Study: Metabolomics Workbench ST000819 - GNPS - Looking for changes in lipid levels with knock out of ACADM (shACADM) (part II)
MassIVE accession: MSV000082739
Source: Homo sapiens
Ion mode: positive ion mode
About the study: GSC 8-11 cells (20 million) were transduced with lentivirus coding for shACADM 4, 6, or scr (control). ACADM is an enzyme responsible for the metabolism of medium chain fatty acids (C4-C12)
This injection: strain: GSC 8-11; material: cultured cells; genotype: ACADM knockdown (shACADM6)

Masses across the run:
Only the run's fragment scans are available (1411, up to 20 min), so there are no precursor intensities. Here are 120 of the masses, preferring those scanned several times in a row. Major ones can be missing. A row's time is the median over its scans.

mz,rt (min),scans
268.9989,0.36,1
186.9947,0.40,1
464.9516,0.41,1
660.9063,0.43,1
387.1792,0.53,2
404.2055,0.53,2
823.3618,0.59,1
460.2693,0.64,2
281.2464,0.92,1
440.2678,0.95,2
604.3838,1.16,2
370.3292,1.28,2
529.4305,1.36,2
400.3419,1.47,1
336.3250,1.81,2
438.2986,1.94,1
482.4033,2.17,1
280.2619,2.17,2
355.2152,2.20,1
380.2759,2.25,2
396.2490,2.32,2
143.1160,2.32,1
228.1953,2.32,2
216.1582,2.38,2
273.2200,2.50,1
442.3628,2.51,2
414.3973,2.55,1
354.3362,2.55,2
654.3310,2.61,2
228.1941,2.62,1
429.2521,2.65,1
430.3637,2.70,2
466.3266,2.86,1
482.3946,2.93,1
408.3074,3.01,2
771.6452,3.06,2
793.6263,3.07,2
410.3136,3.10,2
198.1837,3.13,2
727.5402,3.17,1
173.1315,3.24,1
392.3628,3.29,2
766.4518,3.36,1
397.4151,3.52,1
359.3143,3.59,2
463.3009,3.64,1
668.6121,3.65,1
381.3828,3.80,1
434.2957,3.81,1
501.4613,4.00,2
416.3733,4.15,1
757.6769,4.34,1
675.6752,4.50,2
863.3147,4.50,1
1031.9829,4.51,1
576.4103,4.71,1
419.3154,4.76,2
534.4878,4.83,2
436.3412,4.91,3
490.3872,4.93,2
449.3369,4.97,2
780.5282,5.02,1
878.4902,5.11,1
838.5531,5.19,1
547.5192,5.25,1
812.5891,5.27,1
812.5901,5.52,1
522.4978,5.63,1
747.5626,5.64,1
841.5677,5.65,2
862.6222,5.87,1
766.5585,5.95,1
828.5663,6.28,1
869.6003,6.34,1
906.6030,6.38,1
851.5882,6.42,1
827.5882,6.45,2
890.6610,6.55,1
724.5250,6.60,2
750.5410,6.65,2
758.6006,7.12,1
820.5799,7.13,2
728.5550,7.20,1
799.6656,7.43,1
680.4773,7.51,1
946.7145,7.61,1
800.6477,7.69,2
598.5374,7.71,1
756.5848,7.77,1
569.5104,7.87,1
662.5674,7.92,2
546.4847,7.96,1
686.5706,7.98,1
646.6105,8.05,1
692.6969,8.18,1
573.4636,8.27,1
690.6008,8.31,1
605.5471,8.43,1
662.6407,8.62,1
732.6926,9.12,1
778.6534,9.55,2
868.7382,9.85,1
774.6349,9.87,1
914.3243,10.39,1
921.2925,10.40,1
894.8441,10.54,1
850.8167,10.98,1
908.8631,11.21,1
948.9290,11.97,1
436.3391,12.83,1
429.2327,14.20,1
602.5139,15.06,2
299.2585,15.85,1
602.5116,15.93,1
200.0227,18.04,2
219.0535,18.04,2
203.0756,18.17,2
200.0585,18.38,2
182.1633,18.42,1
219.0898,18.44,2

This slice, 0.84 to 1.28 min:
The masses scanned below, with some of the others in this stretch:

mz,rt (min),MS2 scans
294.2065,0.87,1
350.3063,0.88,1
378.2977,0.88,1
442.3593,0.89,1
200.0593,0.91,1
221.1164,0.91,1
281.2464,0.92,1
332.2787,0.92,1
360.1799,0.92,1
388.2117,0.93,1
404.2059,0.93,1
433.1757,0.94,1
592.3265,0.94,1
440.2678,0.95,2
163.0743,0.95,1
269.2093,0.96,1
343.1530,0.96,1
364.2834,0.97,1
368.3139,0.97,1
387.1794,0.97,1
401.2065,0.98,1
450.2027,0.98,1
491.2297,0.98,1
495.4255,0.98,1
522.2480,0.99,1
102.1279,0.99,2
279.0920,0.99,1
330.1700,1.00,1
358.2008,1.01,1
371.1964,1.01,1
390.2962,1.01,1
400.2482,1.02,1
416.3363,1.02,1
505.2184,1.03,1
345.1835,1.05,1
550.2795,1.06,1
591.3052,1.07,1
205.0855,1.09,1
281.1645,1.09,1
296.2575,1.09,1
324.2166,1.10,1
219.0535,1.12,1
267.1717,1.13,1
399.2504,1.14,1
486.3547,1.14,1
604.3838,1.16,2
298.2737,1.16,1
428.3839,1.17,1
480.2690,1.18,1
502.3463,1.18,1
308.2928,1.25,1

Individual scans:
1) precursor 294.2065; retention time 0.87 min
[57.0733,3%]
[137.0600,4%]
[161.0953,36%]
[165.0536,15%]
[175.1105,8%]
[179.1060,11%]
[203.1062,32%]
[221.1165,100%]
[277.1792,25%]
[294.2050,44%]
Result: Ion formula C17H28NO3+; adduct and structure open. (p = 1.00). Class: Benzene and substituted derivatives.
Peak formulas, by exact mass:
m/z 161.0953 C11H13O+ loss of C6H15NO2
m/z 165.0536 C9H9O3+ loss of C8H19N
m/z 175.1105 C12H15O+ loss of C5H13NO2
m/z 179.1060 C11H15O2+ loss of C6H13NO
m/z 221.1165 C13H17O3+ loss of C4H11N
m/z 277.1792 C17H25O3+ loss of NH3
m/z 294.2050 C17H28NO3+ (precursor)

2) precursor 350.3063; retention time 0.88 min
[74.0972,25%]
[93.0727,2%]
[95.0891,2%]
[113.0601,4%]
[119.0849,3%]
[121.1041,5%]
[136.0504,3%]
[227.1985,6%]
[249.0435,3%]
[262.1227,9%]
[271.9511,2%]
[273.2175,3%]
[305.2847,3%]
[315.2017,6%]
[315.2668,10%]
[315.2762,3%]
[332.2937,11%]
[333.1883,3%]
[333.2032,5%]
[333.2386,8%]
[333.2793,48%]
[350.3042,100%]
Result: Ion formula C22H40NO2+; adduct and structure open. (p = 0.97).
Peak formulas, by exact mass:
m/z 74.0972 C4H12N+
m/z 113.0601 C6H9O2+
m/z 119.0849 C9H11+
m/z 227.1985 C14H27O2+ loss of C8H13N
m/z 305.2847 C21H37O+ loss of CH3NO
m/z 315.2668 C22H35O+ loss of H2O + NH3
m/z 332.2937 C22H38NO+ loss of H2O
m/z 333.2793 C22H37O2+ loss of NH3
m/z 350.3042 C22H40NO2+ (precursor)

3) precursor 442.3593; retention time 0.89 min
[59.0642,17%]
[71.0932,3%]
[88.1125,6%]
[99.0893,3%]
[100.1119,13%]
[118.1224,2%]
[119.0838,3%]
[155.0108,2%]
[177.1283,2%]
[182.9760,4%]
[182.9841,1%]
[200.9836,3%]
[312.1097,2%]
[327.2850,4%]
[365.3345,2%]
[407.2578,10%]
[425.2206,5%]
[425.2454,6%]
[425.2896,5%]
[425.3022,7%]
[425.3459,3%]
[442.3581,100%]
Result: Fragments with one fitting formula: 118.1224 C6H16NO+, 100.1119 C6H14N+, 88.1125 C5H14N+. No confident formula. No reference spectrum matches.

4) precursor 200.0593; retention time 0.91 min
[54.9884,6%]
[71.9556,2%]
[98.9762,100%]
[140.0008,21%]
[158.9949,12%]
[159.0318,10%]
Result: Probably not a sample metabolite as such: calcium adduct ion, CaC7H14NO3+. (p = 0.58)

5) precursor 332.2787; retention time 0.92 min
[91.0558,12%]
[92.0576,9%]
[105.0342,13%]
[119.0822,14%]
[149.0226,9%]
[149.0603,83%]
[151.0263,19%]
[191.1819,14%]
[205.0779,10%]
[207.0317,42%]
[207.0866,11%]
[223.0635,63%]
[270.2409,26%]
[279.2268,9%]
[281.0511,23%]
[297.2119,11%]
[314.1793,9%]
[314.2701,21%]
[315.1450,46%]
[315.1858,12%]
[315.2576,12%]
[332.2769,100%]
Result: Tentative composition C18H38NO4+.

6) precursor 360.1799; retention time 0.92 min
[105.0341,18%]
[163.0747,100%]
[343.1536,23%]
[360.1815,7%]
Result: [M+NH4]+ of C20H22O5; a weak lead is Di(propylene glycol) dibenzoate, CC(COCC(C)OC(=O)c1ccccc1)OC(=O)c1ccccc1 or something close to it. (p = 0.58).
Ranked candidates for C20H22O5 [M+NH4]+:
Di(propylene glycol) dibenzoate, CC(COCC(C)OC(=O)c1ccccc1)OC(=O)c1ccccc1, p=0.40
3-(3-benzoyloxypropoxy)propyl benzoate, O=C(OCCCOCCCOC(=O)c1ccccc1)c1ccccc1, p=0.08
2-(2-benzoyloxypropoxy)propyl benzoate, CC(COC(=O)c1ccccc1)OCC(C)OC(=O)c1ccccc1, p=0.04
2-(1-benzoyloxypropan-2-yloxy)propyl benzoate, CC(COC(=O)c1ccccc1)OC(C)COC(=O)c1ccccc1, p=0.03
something else, p=0.45
Peak formulas, by exact mass:
m/z 105.0341 C7H5O+
m/z 163.0747 C10H11O2+ loss of C10H15NO3
m/z 343.1536 C20H23O5+ loss of NH3
m/z 360.1815 C20H26NO5+ (precursor)

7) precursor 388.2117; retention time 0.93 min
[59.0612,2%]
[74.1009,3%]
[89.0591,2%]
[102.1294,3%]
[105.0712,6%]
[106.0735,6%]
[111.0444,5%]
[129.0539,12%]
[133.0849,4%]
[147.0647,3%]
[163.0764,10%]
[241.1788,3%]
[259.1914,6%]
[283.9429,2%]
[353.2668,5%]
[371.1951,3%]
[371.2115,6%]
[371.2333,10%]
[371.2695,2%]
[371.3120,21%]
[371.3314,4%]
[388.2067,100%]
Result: Fragments with one fitting formula: 89.0591 C4H9O2+, 59.0612 C2H7N2+. No confident formula. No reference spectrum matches.

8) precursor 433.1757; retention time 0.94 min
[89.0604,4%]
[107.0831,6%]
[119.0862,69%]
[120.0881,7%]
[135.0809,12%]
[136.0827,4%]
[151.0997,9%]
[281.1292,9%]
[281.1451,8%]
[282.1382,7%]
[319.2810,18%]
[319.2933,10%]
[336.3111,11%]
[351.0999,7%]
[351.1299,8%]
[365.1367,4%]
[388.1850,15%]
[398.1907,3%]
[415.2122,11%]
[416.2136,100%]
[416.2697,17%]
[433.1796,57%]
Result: Fragments with one fitting formula: 135.0809 C9H11O+, 119.0862 C9H11+. No confident formula. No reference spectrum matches.

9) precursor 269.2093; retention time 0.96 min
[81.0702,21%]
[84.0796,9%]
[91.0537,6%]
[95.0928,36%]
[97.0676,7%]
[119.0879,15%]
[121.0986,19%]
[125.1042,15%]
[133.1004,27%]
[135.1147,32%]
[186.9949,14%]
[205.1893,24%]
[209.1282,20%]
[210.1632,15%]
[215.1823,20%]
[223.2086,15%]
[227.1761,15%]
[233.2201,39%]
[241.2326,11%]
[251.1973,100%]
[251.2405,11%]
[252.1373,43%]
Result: Tentative composition C16H29O3+.

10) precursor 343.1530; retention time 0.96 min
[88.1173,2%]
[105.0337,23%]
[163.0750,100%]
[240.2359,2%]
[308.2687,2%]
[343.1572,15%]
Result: Elutes with scan 6, and together they fit one molecule, C20H22O5, as [M+NH4]+ there and [M+H]+ here. [M+H]+ of C20H22O5; best candidate, uncertain: Di(propylene glycol) dibenzoate, CC(COCC(C)OC(=O)c1ccccc1)OC(=O)c1ccccc1. (p = 0.68). Class: Benzene and substituted derivatives.
Ranked candidates for C20H22O5 [M+H]+:
Di(propylene glycol) dibenzoate, CC(COCC(C)OC(=O)c1ccccc1)OC(=O)c1ccccc1, p=0.68
2-(2-benzoyloxypropoxy)propyl benzoate, CC(COC(=O)c1ccccc1)OCC(C)OC(=O)c1ccccc1, p=0.09
3-(3-benzoyloxypropoxy)propyl benzoate, O=C(OCCCOCCCOC(=O)c1ccccc1)c1ccccc1, p=0.08
2-(1-benzoyloxypropan-2-yloxy)propyl benzoate, CC(COC(=O)c1ccccc1)OC(C)COC(=O)c1ccccc1, p=0.08
something else, p=0.07
Peak formulas, by exact mass:
m/z 105.0337 C7H5O+
m/z 163.0750 C10H11O2+ loss of C10H12O3
m/z 343.1572 C20H23O5+ (precursor)

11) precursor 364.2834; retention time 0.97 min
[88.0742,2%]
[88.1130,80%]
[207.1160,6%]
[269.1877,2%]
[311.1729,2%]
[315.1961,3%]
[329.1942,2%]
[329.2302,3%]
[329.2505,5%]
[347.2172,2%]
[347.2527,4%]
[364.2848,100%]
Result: Tentative composition C22H38NO3+. (p = 0.77).
Ranked candidates:
CCC[N+](C)(C)CC(O)COC(=O)C(C)(C)CC(CC)c1ccccc1 as [M]+, p=0.16
CCCC(C)COC1=C(OC)CC=CC(CCC(=O)N(CC)CCC)=C1 as [M+H]+, p=0.05
something else, p=0.79
Peak formulas, by exact mass:
m/z 88.1130 C5H14N+
m/z 364.2848 C22H38NO3+ (precursor)

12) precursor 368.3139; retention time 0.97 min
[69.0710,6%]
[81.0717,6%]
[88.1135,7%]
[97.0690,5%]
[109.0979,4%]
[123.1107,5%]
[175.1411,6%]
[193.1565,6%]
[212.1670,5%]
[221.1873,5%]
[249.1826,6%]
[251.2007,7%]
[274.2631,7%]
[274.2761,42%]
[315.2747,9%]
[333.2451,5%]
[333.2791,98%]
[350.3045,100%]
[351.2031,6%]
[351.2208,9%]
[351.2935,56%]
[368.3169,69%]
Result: Losses from the precursor: H2O to 350.3045, H2O + NH3 to 333.2791. Fragments with one fitting formula: 69.0710 C5H9+. No confident formula. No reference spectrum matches.

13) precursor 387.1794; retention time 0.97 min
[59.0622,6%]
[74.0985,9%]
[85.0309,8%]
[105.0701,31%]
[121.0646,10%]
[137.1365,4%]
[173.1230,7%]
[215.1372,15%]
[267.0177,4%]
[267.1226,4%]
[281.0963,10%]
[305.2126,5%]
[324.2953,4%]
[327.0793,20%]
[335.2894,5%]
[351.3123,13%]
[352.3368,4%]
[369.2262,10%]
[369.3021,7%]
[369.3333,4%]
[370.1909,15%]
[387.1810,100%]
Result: Tentative composition C22H27O6+.

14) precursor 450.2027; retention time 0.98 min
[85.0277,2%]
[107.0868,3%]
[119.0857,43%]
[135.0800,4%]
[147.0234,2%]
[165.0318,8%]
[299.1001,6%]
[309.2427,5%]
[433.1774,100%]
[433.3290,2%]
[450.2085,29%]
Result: Losses from the precursor: NH3 to 433.1774. Fragments with one fitting formula: 119.0857 C9H11+. Candidate ion formulas, none certain: C22H32N3O5S+, score 0.40; C20H33N3NaO5S+, score 0.13. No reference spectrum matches.

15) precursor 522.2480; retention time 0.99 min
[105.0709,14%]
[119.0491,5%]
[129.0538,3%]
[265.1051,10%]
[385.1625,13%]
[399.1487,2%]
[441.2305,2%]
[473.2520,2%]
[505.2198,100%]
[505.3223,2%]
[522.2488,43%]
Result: Losses from the precursor: NH3 to 505.2198. Fragments with one fitting formula: 105.0709 C8H9+. Candidate ion formulas, none certain: C25H41NNaO7S+, score 0.15. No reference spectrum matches.

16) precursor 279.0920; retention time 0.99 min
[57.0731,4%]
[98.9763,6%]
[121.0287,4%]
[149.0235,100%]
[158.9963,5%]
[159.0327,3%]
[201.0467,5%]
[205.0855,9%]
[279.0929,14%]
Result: Ion formula C18H16OP+; adduct and structure open. Much of the strong signal is not assigned to this ion.

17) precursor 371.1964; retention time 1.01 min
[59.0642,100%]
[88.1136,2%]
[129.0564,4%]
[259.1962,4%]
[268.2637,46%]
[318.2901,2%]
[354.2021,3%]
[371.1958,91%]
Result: Ion formula C21H27N2O4+; adduct and structure open. Another ion of the same compound would help confirm this.

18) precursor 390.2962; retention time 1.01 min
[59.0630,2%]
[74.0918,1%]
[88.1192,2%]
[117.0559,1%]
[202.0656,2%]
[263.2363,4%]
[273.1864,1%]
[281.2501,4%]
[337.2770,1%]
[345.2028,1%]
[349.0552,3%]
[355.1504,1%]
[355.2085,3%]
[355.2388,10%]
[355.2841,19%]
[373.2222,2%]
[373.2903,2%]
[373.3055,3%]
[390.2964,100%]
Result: Tentative composition C22H41NNaO3+. Another ion of the same compound would help confirm this.

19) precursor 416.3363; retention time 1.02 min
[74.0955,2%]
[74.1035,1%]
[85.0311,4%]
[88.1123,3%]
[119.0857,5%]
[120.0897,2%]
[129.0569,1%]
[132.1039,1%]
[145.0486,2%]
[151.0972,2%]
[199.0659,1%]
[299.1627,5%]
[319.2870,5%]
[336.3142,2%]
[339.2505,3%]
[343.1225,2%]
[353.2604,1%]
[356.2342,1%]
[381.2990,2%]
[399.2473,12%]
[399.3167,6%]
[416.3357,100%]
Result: Losses from the precursor: H2O + NH3 to 381.2990. Fragments with one fitting formula: 119.0857 C9H11+, 88.1123 C5H14N+, 74.0955 C4H12N+. No confident formula. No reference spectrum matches.

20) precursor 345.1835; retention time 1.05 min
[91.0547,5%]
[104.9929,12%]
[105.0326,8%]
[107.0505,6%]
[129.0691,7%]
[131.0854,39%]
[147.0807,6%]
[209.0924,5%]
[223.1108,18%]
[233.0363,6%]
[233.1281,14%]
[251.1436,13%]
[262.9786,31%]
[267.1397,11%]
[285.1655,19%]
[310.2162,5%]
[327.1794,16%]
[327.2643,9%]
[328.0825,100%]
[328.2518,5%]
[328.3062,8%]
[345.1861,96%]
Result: Fragments with one fitting formula: 131.0854 C10H11+, 91.0547 C7H7+. No confident formula. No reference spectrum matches.

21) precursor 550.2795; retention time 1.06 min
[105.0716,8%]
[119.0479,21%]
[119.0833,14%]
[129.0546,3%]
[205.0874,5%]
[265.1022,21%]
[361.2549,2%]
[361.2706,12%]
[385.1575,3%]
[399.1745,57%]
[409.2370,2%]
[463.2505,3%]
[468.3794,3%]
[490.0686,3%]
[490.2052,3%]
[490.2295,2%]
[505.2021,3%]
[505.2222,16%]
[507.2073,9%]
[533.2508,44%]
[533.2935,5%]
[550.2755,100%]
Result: Losses from the precursor: C2H7N to 505.2222. Candidate ion formulas, none certain: C27H45NNaO7S+, score 0.29. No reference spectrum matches.

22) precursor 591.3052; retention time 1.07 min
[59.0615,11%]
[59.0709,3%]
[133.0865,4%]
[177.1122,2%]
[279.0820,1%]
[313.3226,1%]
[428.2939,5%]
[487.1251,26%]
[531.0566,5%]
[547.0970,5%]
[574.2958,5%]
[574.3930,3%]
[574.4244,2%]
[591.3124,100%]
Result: Fragments with one fitting formula: 133.0865 C6H13O3+, 59.0615 C2H7N2+. Often a marker: 133.0865 (polyethylene glycol unit); isomers are possible. No confident formula. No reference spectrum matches.

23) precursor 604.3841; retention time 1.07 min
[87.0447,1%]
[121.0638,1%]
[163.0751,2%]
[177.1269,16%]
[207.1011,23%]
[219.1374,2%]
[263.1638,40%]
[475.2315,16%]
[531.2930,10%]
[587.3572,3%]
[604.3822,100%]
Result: [M+NH4]+ of C34H50O8, probably Cc1cc(CCC(=O)OCCOCCOCCOC(=O)CCc2cc(C)c(O)c(C(C)(C)C)c2)cc(C(C)(C)C)c1O. (p = 0.81). Class: Benzene and substituted derivatives.
Ranked candidates for C34H50O8 [M+NH4]+:
Cc1cc(CCC(=O)OCCOCCOCCOC(=O)CCc2cc(C)c(O)c(C(C)(C)C)c2)cc(C(C)(C)C)c1O, p=0.81
Cc1cc(O)c(C(C)(C)C)cc1CCC(=O)OCCOCCOCCOC(=O)CCc1cc(C(C)(C)C)c(O)cc1C, p=0.05
something else, p=0.14
Peak formulas, by exact mass:
m/z 163.0751 C10H11O2+
m/z 177.1269 C12H17O+ (piece *Cc1cc(C)c(O)c(C(C)(C)C)c1)
m/z 207.1011 C12H15O3+
m/z 219.1374 C14H19O2+ (piece *C(=O)CCc1cc(C)c(O)c(C(C)(C)C)c1)
m/z 263.1638 C16H23O3+ (piece *CCOC(=O)CCc1cc(C)c(O)c(C(C)(C)C)c1)
m/z 475.2315 C26H35O8+ loss of C8H19N
m/z 531.2930 C30H43O8+ loss of C4H11N
m/z 587.3572 C34H51O8+ loss of NH3
m/z 604.3822 C34H54NO8+ (precursor)

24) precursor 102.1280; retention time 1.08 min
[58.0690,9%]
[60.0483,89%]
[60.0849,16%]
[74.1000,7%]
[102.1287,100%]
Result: Tentative composition C6H16N+.

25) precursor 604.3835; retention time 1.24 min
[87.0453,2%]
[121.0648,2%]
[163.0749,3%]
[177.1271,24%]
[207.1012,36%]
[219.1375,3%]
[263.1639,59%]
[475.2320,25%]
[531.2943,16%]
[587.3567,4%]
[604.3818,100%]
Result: [M+NH4]+ of C34H50O8, probably Cc1cc(CCC(=O)OCCOCCOCCOC(=O)CCc2cc(C)c(O)c(C(C)(C)C)c2)cc(C(C)(C)C)c1O. (p = 0.81). Class: Benzene and substituted derivatives.
Ranked candidates for C34H50O8 [M+NH4]+:
Cc1cc(CCC(=O)OCCOCCOCCOC(=O)CCc2cc(C)c(O)c(C(C)(C)C)c2)cc(C(C)(C)C)c1O, p=0.81
Cc1cc(O)c(C(C)(C)C)cc1CCC(=O)OCCOCCOCCOC(=O)CCc1cc(C(C)(C)C)c(O)cc1C, p=0.05
something else, p=0.14
Peak formulas, by exact mass:
m/z 121.0648 C8H9O+
m/z 163.0749 C10H11O2+
m/z 177.1271 C12H17O+ (piece *Cc1cc(C)c(O)c(C(C)(C)C)c1)
m/z 207.1012 C12H15O3+
m/z 219.1375 C14H19O2+ (piece *C(=O)CCc1cc(C)c(O)c(C(C)(C)C)c1)
m/z 263.1639 C16H23O3+ (piece *CCOC(=O)CCc1cc(C)c(O)c(C(C)(C)C)c1)
m/z 475.2320 C26H35O8+ loss of C8H19N
m/z 531.2943 C30H43O8+ loss of C4H11N
m/z 587.3567 C34H51O8+ loss of NH3
m/z 604.3818 C34H54NO8+ (precursor)

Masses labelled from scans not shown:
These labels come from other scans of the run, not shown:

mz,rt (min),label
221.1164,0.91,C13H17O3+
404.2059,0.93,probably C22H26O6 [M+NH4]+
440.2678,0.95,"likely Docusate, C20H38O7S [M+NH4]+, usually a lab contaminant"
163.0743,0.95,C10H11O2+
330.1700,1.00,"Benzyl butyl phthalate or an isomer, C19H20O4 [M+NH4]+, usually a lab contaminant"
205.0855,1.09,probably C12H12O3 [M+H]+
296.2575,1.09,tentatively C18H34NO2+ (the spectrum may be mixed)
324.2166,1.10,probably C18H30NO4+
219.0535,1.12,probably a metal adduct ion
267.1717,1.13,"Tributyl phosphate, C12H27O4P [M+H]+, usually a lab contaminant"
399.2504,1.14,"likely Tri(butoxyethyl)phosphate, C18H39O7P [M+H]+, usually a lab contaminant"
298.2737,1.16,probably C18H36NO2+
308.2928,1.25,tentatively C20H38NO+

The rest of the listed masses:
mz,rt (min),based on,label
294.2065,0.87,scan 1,C17H28NO3+
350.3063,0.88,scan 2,C22H40NO2+
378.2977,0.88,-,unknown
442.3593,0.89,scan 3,unknown
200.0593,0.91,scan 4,probably a calcium adduct ion
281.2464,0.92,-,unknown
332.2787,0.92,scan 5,tentatively C18H38NO4+
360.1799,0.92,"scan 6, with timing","probably [M+NH4]+ of the molecule that gives 343.1530 (tentatively Di(propylene glycol) dibenzoate), usually a lab contaminant"
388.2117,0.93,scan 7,unknown
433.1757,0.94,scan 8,unknown
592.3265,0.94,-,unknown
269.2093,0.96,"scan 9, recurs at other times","tentatively C16H29O3+ (perhaps background, or a peak's tail)"
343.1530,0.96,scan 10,"tentatively Di(propylene glycol) dibenzoate, C20H22O5 [M+H]+, usually a lab contaminant"
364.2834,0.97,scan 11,tentatively C22H38NO3+
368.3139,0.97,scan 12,unknown
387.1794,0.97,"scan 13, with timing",probably [M+H]+ of the molecule that gives 404.2059 (C22H26O6)
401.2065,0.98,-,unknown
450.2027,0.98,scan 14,unknown
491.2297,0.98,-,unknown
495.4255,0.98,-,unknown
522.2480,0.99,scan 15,unknown
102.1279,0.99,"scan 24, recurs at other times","tentatively C6H16N+ (perhaps background, or a peak's tail)"
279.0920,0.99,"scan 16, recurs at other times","probably C18H16OP+ (the spectrum may be mixed) (perhaps background, or a peak's tail)"
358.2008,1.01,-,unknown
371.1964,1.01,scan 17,probably C21H27N2O4+
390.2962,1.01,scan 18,tentatively C22H41NNaO3+
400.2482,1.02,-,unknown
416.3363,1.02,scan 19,unknown
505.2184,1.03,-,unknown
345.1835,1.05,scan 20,unknown
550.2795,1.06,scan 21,unknown
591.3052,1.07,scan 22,unknown
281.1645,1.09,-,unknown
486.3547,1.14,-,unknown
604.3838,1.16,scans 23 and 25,"likely Cc1cc(CCC(=O)OCCOCCOCCOC(=O)CCc2cc(C)c(O)c(C(C)(C)C)c2)cc(C(C)(C)C)c1O, C34H50O8 [M+NH4]+, usually a lab contaminant"
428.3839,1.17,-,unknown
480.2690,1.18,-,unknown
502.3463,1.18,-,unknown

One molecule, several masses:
- At 0.93 min, 2 masses probably come from one molecule, C22H26O6: 404.2059 [M+NH4]+ and 387.1794 [M+H]+.
- At 0.96 min, 2 masses probably come from one molecule, tentatively Di(propylene glycol) dibenzoate (C20H22O5), usually a lab contaminant: 343.1530 [M+H]+ and 360.1799 [M+NH4]+.